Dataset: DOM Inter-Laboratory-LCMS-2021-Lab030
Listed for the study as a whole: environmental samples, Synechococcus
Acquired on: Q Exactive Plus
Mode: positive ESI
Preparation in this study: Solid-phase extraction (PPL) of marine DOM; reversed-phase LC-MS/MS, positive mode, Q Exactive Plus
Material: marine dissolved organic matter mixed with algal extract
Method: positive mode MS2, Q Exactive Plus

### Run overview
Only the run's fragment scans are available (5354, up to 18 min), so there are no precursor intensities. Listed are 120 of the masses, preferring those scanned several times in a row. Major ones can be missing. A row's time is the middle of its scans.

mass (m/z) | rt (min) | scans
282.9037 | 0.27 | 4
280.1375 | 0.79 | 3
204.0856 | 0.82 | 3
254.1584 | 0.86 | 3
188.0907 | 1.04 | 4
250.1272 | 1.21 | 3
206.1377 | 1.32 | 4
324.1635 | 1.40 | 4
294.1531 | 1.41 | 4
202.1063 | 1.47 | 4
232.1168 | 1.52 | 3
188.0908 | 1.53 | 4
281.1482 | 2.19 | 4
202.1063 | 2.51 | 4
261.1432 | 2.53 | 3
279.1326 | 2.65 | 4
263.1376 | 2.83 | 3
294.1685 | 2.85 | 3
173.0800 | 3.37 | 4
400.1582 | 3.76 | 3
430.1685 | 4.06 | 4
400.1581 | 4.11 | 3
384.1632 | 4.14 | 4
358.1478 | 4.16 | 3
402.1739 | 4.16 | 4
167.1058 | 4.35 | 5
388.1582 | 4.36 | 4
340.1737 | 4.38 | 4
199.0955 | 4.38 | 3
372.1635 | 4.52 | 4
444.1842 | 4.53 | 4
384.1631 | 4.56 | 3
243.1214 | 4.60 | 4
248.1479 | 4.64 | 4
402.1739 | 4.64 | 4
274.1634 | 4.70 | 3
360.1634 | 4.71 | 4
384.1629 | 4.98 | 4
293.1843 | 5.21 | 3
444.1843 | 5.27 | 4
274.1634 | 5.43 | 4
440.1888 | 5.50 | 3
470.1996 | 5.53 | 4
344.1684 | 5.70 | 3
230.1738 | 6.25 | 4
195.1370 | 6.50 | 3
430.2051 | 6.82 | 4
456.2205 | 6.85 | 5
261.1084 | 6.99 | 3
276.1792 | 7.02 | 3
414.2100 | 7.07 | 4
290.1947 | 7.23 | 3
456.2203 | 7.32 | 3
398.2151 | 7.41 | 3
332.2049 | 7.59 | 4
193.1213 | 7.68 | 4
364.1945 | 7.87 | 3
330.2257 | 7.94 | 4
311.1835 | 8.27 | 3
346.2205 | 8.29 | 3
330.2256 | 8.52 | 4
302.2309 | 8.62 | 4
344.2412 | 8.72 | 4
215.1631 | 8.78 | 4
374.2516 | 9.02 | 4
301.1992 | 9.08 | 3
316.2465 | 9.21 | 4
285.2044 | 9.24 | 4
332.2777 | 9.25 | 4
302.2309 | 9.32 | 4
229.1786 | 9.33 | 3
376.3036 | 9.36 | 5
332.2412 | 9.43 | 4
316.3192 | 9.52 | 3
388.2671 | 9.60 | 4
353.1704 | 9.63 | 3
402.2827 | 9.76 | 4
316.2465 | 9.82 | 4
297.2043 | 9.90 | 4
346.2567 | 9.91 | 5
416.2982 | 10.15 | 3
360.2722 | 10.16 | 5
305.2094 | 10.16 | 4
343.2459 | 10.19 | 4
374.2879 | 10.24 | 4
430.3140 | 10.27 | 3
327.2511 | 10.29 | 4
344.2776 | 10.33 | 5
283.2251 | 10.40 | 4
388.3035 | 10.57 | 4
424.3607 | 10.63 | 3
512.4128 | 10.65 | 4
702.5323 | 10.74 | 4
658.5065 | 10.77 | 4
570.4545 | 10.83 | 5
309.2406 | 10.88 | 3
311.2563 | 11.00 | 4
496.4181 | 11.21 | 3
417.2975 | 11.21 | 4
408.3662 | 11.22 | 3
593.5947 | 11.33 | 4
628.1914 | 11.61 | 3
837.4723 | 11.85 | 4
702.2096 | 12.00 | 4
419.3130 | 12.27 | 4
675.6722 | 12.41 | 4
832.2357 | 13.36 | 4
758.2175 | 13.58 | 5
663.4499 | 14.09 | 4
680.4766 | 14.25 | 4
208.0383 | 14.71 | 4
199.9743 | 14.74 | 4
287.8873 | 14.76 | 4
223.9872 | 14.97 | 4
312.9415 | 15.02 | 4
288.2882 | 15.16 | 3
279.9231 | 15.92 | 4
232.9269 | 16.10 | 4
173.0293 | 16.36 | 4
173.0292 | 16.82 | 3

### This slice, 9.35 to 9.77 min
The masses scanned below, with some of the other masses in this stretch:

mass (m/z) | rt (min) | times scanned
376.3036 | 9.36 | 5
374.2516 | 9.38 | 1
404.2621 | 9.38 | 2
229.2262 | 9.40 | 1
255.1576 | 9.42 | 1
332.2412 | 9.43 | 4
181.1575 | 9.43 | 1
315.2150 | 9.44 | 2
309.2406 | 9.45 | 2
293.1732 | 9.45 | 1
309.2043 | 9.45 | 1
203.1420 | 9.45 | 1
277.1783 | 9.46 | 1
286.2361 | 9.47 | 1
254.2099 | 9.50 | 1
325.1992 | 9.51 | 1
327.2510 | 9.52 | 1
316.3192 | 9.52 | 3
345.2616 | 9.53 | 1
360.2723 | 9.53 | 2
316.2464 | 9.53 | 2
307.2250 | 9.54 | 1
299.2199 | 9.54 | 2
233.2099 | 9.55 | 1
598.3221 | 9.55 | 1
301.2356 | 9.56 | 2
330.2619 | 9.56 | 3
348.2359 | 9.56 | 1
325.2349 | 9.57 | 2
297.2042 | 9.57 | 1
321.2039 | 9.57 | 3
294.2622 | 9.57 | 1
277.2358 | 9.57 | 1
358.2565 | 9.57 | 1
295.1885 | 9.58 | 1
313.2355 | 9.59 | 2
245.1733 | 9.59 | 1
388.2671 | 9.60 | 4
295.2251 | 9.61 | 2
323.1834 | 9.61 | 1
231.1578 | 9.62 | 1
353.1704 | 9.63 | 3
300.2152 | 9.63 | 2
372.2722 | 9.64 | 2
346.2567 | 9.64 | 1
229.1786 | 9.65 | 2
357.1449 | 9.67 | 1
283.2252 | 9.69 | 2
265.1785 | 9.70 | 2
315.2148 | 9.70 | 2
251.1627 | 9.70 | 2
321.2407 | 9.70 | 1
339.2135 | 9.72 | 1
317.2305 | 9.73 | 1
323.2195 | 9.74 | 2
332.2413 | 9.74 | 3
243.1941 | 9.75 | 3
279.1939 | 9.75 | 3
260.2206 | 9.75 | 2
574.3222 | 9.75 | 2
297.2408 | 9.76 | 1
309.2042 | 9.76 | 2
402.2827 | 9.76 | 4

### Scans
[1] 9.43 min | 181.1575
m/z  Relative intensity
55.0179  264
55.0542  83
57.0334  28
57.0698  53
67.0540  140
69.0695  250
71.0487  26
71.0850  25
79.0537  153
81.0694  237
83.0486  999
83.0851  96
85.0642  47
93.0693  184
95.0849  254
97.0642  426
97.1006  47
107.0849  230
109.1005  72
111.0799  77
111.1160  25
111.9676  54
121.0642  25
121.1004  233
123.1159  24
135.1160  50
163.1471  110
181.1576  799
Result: Fragment formulas: 97.0642 C6H9O+, 83.0486 C5H7O+, 55.0179 C3H3O+. Ion formula C12H21O+; adduct and structure open. Estimated probability 1.00.

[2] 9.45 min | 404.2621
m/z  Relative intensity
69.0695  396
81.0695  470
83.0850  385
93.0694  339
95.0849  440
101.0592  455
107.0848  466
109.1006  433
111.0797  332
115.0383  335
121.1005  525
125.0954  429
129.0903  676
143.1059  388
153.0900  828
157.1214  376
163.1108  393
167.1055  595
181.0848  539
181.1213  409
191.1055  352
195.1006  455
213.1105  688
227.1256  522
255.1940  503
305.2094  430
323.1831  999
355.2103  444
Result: Peaks explained: 323.1831 C18H27O5+, 213.1105 C11H17O4+, 181.0848 C10H13O3+, 167.1055 C10H15O2+, 153.0900 C9H13O2+, 129.0903 C7H13O2+. Likely formula C20H34O7 ([M+NH4]+, ion C20H38NO7+). Estimated probability 0.98.

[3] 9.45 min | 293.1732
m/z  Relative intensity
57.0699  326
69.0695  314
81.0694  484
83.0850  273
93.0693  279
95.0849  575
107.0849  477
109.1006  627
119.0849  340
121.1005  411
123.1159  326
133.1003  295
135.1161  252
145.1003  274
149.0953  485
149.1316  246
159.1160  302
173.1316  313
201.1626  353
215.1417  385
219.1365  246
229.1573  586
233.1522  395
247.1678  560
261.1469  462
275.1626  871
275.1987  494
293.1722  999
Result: Assigned product ions: 275.1626 C17H23O3+, 229.1573 C16H21O+, 109.1006 C8H13+, 95.0849 C7H11+. Ion formula C17H25O4+; adduct and structure open. Estimated probability 1.00.

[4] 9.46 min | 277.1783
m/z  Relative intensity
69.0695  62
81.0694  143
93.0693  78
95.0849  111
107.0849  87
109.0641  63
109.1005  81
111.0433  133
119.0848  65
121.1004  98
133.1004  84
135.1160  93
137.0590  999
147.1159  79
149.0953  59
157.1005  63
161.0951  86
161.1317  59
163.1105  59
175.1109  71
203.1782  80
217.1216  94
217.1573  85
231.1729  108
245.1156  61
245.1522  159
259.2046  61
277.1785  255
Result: Peaks explained: 245.1522 C16H21O2+, 137.0590 C8H9O2+, 111.0433 C6H7O2+, 81.0694 C6H9+. Ion formula C17H25O3+; adduct and structure open. Estimated probability 1.00.

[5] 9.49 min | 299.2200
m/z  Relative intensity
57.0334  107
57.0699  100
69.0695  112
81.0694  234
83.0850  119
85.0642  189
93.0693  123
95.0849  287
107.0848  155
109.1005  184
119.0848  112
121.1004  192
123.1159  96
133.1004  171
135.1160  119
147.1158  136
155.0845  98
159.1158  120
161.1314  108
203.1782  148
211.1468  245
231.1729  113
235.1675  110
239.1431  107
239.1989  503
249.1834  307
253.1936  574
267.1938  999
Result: Assigned product ions: 267.1938 C16H27O3+, 249.1834 C16H25O2+, 239.1989 C15H27O2+. Likely formula C17H30O4 ([M+H]+, ion C17H31O4+). Estimated probability 0.91.

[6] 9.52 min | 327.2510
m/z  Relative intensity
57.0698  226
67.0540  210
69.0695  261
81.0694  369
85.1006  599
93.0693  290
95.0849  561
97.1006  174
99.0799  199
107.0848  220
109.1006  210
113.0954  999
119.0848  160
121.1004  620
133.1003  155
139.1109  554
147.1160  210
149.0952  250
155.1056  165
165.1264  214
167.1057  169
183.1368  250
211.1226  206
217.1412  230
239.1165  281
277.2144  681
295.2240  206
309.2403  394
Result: Assigned ions: 277.2144 C18H29O2+, 113.0954 C7H13O+. Likely formula C19H34O4 ([M+H]+, ion C19H35O4+). Estimated probability 0.93. Likely class: Fatty Acyls.

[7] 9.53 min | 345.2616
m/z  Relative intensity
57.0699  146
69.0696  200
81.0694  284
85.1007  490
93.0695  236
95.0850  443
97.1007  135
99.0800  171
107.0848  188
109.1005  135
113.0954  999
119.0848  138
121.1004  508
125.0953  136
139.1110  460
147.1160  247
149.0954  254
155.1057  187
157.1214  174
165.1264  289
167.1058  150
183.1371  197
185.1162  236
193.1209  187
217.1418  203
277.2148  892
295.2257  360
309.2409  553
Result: Precursor loses 2 H2O to 309.2409. Tentatively the lipid FA 18:1;O3 methyl ester (C19H36O5, [M+H]+). Estimated probability 0.54.

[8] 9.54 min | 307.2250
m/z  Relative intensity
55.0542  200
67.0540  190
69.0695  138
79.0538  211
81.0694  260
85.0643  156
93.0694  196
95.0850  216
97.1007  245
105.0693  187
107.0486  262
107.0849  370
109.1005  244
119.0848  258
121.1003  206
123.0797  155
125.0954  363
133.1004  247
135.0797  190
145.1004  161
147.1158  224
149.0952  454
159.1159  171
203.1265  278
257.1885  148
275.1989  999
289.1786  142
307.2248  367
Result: Peaks explained: 275.1989 C18H27O2+, 149.0952 C10H13O+, 107.0849 C8H11+. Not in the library, but it fragments like FA 18:4;O offset by +14.0157 = +CH2. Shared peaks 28, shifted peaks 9. That gives C19H30O3 ([M+H]+). Reads as one more CH2 (methylated form or homolog). The formula is firmer than the structure.

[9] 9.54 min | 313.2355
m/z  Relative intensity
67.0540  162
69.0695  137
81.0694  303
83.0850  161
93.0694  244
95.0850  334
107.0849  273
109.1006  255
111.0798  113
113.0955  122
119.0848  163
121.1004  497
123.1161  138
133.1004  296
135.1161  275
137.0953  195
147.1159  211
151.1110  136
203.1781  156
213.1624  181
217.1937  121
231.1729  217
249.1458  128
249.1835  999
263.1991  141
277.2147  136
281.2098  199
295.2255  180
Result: Precursor loses H2O to 295.2255, CH4O to 281.2098, 2 H2O to 277.2147. Fragment formulas: 249.1835 C16H25O2+, 135.1161 C10H15+, 133.1004 C10H13+, 121.1004 C9H13+, 95.0850 C7H11+, 81.0694 C6H9+. [M+H]+ of C18H32O4; a weak lead is dimethyl (E)-hexadec-7-enedioate, COC(=O)CCCCCC=CCCCCCCCC(=O)OC or something close to it. Estimated probability 0.51.
Ranked candidates for C18H32O4 [M+H]+:
dimethyl (E)-hexadec-7-enedioate, COC(=O)CCCCCC=CCCCCCCCC(=O)OC 35%
not listed 65%

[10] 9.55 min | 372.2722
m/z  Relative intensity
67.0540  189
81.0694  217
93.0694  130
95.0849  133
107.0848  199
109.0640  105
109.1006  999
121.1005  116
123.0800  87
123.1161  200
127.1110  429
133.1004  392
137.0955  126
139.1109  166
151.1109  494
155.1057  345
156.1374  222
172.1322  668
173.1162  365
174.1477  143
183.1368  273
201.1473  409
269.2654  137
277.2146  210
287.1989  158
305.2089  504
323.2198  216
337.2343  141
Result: Fragments: 305.2089 C19H29O3+, 201.1473 C11H21O3+, 172.1322 C9H18NO2+, 151.1109 C10H15O+, 127.1110 C8H15O+, 109.1006 C8H13+. Ion formula C20H38NO5+; adduct and structure open. Estimated probability 1.00.

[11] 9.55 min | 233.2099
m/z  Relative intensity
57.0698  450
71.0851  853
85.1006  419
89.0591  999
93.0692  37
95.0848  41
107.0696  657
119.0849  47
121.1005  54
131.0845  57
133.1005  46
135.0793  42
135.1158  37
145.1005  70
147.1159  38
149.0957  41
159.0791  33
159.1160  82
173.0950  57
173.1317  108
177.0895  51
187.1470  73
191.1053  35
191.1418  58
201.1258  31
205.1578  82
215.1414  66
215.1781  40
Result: Fragment formulas: 107.0696 C4H11O3+, 85.1006 C6H13+, 71.0851 C5H11+, 57.0698 C4H9+. Likely formula C13H28O3 ([M+H]+, ion C13H29O3+). Estimated probability 0.98.
Ranked candidates for C13H28O3 [M+H]+:
2-(2-nonoxyethoxy)ethanol, CCCCCCCCCOCCOCCO 33%
2-[2-(7-methyloctoxy)ethoxy]ethanol, CC(C)CCCCCCOCCOCCO 3%
not listed 64%

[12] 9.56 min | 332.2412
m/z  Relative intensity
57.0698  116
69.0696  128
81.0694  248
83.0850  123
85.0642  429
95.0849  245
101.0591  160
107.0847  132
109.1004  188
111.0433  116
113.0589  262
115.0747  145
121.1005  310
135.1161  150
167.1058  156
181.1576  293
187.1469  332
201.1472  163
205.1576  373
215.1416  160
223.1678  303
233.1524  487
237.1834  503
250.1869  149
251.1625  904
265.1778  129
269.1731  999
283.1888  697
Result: Fragments: 283.1888 C16H27O4+, 269.1731 C15H25O4+, 251.1625 C15H23O3+, 237.1834 C15H25O2+, 233.1524 C15H21O2+, 85.0642 C5H9O+. Ion formula C17H34NO5+; adduct and structure open. Estimated probability 1.00.

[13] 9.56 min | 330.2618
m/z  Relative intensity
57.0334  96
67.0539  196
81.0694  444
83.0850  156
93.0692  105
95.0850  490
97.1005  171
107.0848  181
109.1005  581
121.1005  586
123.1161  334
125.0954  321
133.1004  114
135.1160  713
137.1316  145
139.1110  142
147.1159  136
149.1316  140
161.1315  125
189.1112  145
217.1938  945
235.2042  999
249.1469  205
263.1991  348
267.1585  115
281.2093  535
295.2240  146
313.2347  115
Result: Elutes with scan 9, and the two masses fit one molecule, C18H32O4, as [M+H]+ there and [M+NH4]+ here. So this ion is probably C18H36NO4+.

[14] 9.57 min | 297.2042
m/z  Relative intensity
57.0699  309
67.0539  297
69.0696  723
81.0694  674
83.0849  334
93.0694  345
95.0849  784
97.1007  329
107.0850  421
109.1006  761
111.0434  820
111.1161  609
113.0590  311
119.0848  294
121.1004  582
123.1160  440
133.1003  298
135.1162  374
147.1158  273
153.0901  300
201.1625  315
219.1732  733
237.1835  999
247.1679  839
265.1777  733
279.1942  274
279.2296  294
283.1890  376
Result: Fragment formulas: 247.1679 C16H23O2+, 237.1835 C15H25O2+, 111.0434 C6H7O2+. Ion formula C17H29O4+; adduct and structure open. Estimated probability 0.98.

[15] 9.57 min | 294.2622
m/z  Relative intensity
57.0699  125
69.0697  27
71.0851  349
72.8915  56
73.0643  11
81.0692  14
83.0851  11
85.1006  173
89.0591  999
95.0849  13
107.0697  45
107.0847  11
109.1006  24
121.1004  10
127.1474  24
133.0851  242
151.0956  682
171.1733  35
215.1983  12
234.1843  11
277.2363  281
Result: Peaks explained: 277.2363 C15H33O4+, 151.0956 C6H15O4+, 71.0851 C5H11+. Likely formula C15H32O4 ([M+NH4]+, ion C15H36NO4+). Estimated probability 0.97. Likely class: Organooxygen compounds.
Ranked candidates for C15H32O4 [M+NH4]+:
2-[2-(2-nonoxyethoxy)ethoxy]ethanol, CCCCCCCCCOCCOCCOCCO 49%
2-[2-[2-(7-methyloctoxy)ethoxy]ethoxy]ethanol, CC(C)CCCCCCOCCOCCOCCO 4%
2-[2-[2-(6-methyloctoxy)ethoxy]ethoxy]ethanol, CCC(C)CCCCCOCCOCCOCCO 4%
not listed 43%

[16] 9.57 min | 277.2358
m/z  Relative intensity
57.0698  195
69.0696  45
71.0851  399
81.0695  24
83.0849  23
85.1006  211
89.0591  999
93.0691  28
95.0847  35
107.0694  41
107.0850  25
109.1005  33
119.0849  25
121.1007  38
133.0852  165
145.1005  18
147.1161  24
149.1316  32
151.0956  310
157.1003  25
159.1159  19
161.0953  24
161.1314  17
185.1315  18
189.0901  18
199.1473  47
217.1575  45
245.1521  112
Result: Elutes with scan 15, and the two masses fit one molecule, C15H32O4, as [M+NH4]+ there and [M+H]+ here. Fragments: 151.0956 C6H15O4+, 85.1006 C6H13+, 71.0851 C5H11+, 57.0698 C4H9+. [M+H]+ of C15H32O4; best candidate, uncertain: 2-[2-(2-nonoxyethoxy)ethoxy]ethanol, CCCCCCCCCOCCOCCOCCO. Estimated probability 0.57. Likely class: Organooxygen compounds.
Ranked candidates for C15H32O4 [M+H]+:
2-[2-(2-nonoxyethoxy)ethoxy]ethanol, CCCCCCCCCOCCOCCOCCO 57%
not listed 43%

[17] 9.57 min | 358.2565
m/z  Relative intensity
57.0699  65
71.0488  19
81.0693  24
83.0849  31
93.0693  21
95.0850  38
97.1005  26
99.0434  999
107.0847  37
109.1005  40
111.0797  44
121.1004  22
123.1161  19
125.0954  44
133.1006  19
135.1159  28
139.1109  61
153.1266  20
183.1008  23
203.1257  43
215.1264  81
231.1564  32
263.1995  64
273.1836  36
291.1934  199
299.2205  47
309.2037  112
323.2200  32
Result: Fragments: 309.2037 C18H29O4+, 291.1934 C18H27O3+, 215.1264 C11H19O4+, 99.0434 C5H7O2+. Likely formula C19H32O5 ([M+NH4]+, ion C19H36NO5+). Estimated probability 0.93.

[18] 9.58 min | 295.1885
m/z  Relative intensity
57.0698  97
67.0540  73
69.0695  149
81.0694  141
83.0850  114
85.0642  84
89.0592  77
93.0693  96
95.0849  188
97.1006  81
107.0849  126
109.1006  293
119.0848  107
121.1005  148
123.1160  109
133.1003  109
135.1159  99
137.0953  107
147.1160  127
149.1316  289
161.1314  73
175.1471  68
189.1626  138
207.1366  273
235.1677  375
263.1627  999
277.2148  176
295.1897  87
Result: Assigned product ions: 263.1627 C16H23O3+, 235.1677 C15H23O2+, 207.1366 C13H19O2+, 149.1316 C11H17+, 109.1006 C8H13+, 95.0849 C7H11+. Likely formula C17H26O4 ([M+H]+, ion C17H27O4+). Estimated probability 0.96.

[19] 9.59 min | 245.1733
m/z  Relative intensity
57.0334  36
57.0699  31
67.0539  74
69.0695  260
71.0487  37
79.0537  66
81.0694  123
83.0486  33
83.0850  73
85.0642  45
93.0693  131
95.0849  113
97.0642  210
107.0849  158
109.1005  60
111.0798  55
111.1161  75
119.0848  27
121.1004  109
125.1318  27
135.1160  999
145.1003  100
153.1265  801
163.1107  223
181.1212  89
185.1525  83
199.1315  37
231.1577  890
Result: Peaks explained: 231.1577 C12H23O4+, 153.1265 C10H17O+, 135.1160 C10H15+, 69.0695 C5H9+. Likely formula C13H24O4 ([M+H]+, ion C13H25O4+). Estimated probability 1.00. Likely class: Fatty Acyls.
Ranked candidates for C13H24O4 [M+H]+:
Dimethyl undecanedioate, COC(=O)CCCCCCCCCC(=O)OC 14%
12-methoxy-12-oxododecanoic acid, COC(=O)CCCCCCCCCCC(=O)O 4%
not listed 82%

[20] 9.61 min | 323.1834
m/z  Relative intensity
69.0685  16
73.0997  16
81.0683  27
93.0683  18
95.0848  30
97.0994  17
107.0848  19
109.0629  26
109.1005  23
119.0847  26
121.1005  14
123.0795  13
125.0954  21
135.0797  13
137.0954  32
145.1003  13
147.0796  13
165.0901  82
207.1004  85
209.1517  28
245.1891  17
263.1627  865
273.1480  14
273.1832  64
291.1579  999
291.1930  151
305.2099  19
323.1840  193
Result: Assigned product ions: 291.1579 C17H23O4+, 263.1627 C16H23O3+, 207.1004 C12H15O3+, 165.0901 C10H13O2+. Likely formula C18H26O5 ([M+H]+, ion C18H27O5+). Estimated probability 0.96.

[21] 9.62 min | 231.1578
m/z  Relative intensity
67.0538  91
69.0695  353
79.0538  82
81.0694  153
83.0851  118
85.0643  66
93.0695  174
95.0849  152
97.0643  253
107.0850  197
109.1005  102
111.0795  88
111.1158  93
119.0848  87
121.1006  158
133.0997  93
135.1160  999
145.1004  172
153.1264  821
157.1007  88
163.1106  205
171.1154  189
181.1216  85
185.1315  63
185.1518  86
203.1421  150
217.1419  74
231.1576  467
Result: Assigned product ions: 153.1264 C10H17O+, 135.1160 C10H15+. Ion formula C12H23O4+; adduct and structure open. Estimated probability 1.00.

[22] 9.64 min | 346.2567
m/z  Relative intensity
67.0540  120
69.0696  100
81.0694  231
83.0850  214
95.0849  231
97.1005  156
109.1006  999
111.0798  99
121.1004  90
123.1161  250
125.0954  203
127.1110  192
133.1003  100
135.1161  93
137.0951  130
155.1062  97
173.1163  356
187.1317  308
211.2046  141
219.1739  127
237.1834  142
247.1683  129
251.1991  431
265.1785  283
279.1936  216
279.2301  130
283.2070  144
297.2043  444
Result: Assigned product ions: 297.2043 C17H29O4+, 251.1991 C16H27O2+, 109.1006 C8H13+. Ion formula C18H36NO5+; adduct and structure open. Estimated probability 0.99.

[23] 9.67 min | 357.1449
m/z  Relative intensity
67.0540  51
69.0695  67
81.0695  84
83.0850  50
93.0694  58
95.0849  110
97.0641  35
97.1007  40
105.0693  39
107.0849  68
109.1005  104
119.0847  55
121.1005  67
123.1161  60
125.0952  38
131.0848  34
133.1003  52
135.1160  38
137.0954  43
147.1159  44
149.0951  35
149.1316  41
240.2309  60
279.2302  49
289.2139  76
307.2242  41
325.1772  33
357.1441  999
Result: By mass alone: 121.1005 C9H13+, 109.1005 C8H13+, 107.0849 C8H11+, 95.0849 C7H11+, 81.0695 C6H9+. No formula scored well. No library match.

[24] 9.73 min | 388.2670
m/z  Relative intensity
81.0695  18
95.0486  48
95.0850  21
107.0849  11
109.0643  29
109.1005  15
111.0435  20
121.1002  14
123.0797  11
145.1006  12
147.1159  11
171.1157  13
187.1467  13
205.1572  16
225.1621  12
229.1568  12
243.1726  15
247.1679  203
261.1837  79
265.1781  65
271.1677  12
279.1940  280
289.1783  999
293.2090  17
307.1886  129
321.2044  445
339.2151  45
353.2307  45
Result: Fragments: 321.2044 C19H29O4+, 289.1783 C18H25O3+. Likely formula C20H34O6 ([M+NH4]+, ion C20H38NO6+). Estimated probability 0.98.

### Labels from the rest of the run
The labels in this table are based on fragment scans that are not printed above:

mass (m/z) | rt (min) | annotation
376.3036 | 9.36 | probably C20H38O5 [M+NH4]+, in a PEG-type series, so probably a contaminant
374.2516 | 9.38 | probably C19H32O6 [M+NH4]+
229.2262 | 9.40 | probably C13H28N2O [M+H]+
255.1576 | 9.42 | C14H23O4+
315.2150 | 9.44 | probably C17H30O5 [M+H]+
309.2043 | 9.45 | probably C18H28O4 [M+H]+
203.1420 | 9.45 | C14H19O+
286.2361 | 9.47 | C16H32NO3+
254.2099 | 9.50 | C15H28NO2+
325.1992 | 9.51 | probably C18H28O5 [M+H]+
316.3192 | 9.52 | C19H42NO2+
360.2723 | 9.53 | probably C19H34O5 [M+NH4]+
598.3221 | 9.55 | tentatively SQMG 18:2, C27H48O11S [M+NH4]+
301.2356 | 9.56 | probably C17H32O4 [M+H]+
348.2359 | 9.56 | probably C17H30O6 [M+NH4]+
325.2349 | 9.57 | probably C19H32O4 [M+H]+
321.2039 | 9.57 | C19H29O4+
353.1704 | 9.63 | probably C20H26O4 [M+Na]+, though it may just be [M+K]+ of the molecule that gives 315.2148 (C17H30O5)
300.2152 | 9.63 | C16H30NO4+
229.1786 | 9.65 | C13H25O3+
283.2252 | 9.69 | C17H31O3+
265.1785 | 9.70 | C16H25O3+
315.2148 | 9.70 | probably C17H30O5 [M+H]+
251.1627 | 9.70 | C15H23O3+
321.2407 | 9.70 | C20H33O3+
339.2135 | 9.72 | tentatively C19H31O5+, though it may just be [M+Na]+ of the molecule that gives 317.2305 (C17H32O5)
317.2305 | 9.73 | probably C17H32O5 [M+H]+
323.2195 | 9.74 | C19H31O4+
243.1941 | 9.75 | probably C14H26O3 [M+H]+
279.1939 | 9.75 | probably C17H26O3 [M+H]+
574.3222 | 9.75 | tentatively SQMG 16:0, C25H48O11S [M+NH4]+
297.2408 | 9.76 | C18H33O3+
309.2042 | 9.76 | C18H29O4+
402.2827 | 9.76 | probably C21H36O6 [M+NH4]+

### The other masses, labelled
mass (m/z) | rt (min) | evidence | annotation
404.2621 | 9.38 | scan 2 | probably C20H34O7 [M+NH4]+
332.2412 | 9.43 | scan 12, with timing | probably [M+NH4]+ of the molecule that gives 315.2150 (C17H30O5)
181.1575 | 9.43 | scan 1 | C12H21O+
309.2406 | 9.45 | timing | probably [M+H-2H2O]+ of the molecule that gives 345.2616 (tentatively FA 18:1;O3 methyl ester)
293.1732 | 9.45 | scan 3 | C17H25O4+
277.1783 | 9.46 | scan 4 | C17H25O3+
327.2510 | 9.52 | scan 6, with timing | probably [M+H-H2O]+ of the molecule that gives 345.2616 (tentatively FA 18:1;O3 methyl ester)
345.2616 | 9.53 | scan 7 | tentatively FA 18:1;O3 methyl ester, C19H36O5 [M+H]+
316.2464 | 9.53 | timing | probably [M+NH4]+ of the molecule that gives 299.2199 (C17H30O4)
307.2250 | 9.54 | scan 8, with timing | probably [M+H-H2O]+ of the molecule that gives 325.2349 (C19H32O4)
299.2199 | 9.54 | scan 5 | probably C17H30O4 [M+H]+
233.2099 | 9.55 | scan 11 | probably C13H28O3 [M+H]+
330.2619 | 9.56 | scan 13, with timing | probably [M+NH4]+ of the molecule that gives 313.2355 (tentatively dimethyl (E)-hexadec-7-enedioate or an isomer)
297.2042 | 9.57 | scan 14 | C17H29O4+
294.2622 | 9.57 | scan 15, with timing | probably [M+NH4]+ of the molecule that gives 277.2358 (tentatively 2-[2-(2-nonoxyethoxy)ethoxy]ethanol), usually a lab contaminant
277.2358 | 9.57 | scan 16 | tentatively 2-[2-(2-nonoxyethoxy)ethoxy]ethanol, C15H32O4 [M+H]+, usually a lab contaminant
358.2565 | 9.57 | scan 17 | probably C19H32O5 [M+NH4]+
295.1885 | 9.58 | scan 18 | probably C17H26O4 [M+H]+
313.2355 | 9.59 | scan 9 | tentatively dimethyl (E)-hexadec-7-enedioate or an isomer, C18H32O4 [M+H]+
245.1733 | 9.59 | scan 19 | probably C13H24O4 [M+H]+
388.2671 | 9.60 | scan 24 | probably C20H34O6 [M+NH4]+
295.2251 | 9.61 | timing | probably [M+H-H2O]+ of the molecule that gives 313.2355 (tentatively dimethyl (E)-hexadec-7-enedioate or an isomer)
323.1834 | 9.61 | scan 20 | probably C18H26O5 [M+H]+
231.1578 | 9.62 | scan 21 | C12H23O4+
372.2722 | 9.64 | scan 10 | C20H38NO5+
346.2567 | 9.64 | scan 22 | C18H36NO5+
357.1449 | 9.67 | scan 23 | unknown
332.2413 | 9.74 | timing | probably [M+NH4]+ of the molecule that gives 315.2148 (C17H30O5)
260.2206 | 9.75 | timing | probably [M+NH4]+ of the molecule that gives 243.1941 (C14H26O3)

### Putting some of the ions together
- At 9.44 min, 2 masses probably come from one molecule, C17H30O5: 315.2150 [M+H]+ and 332.2412 [M+NH4]+.
- At 9.53 min, 3 masses probably come from one molecule, tentatively FA 18:1;O3 methyl ester (C19H36O5): 345.2616 [M+H]+, 327.2510 [M+H-H2O]+ and 309.2406 [M+H-2H2O]+.
- At 9.54 min, 2 masses probably come from one molecule, C17H30O4: 299.2199 [M+H]+ and 316.2464 [M+NH4]+.
- At 9.57 min, 2 masses probably come from one molecule, C19H32O4: 325.2349 [M+H]+ and 307.2250 [M+H-H2O]+.
- At 9.57 min, 2 masses probably come from one molecule, tentatively 2-[2-(2-nonoxyethoxy)ethoxy]ethanol (C15H32O4), usually a lab contaminant: 277.2358 [M+H]+ and 294.2622 [M+NH4]+.
- At 9.59 min, 3 masses probably come from one molecule, tentatively dimethyl (E)-hexadec-7-enedioate or an isomer (C18H32O4): 313.2355 [M+H]+, 330.2619 [M+NH4]+ and 295.2251 [M+H-H2O]+.
- At 9.70 min, 2 masses probably come from one molecule, C17H30O5: 315.2148 [M+H]+ and 332.2413 [M+NH4]+.
- At 9.75 min, 2 masses probably come from one molecule, C14H26O3: 243.1941 [M+H]+ and 260.2206 [M+NH4]+.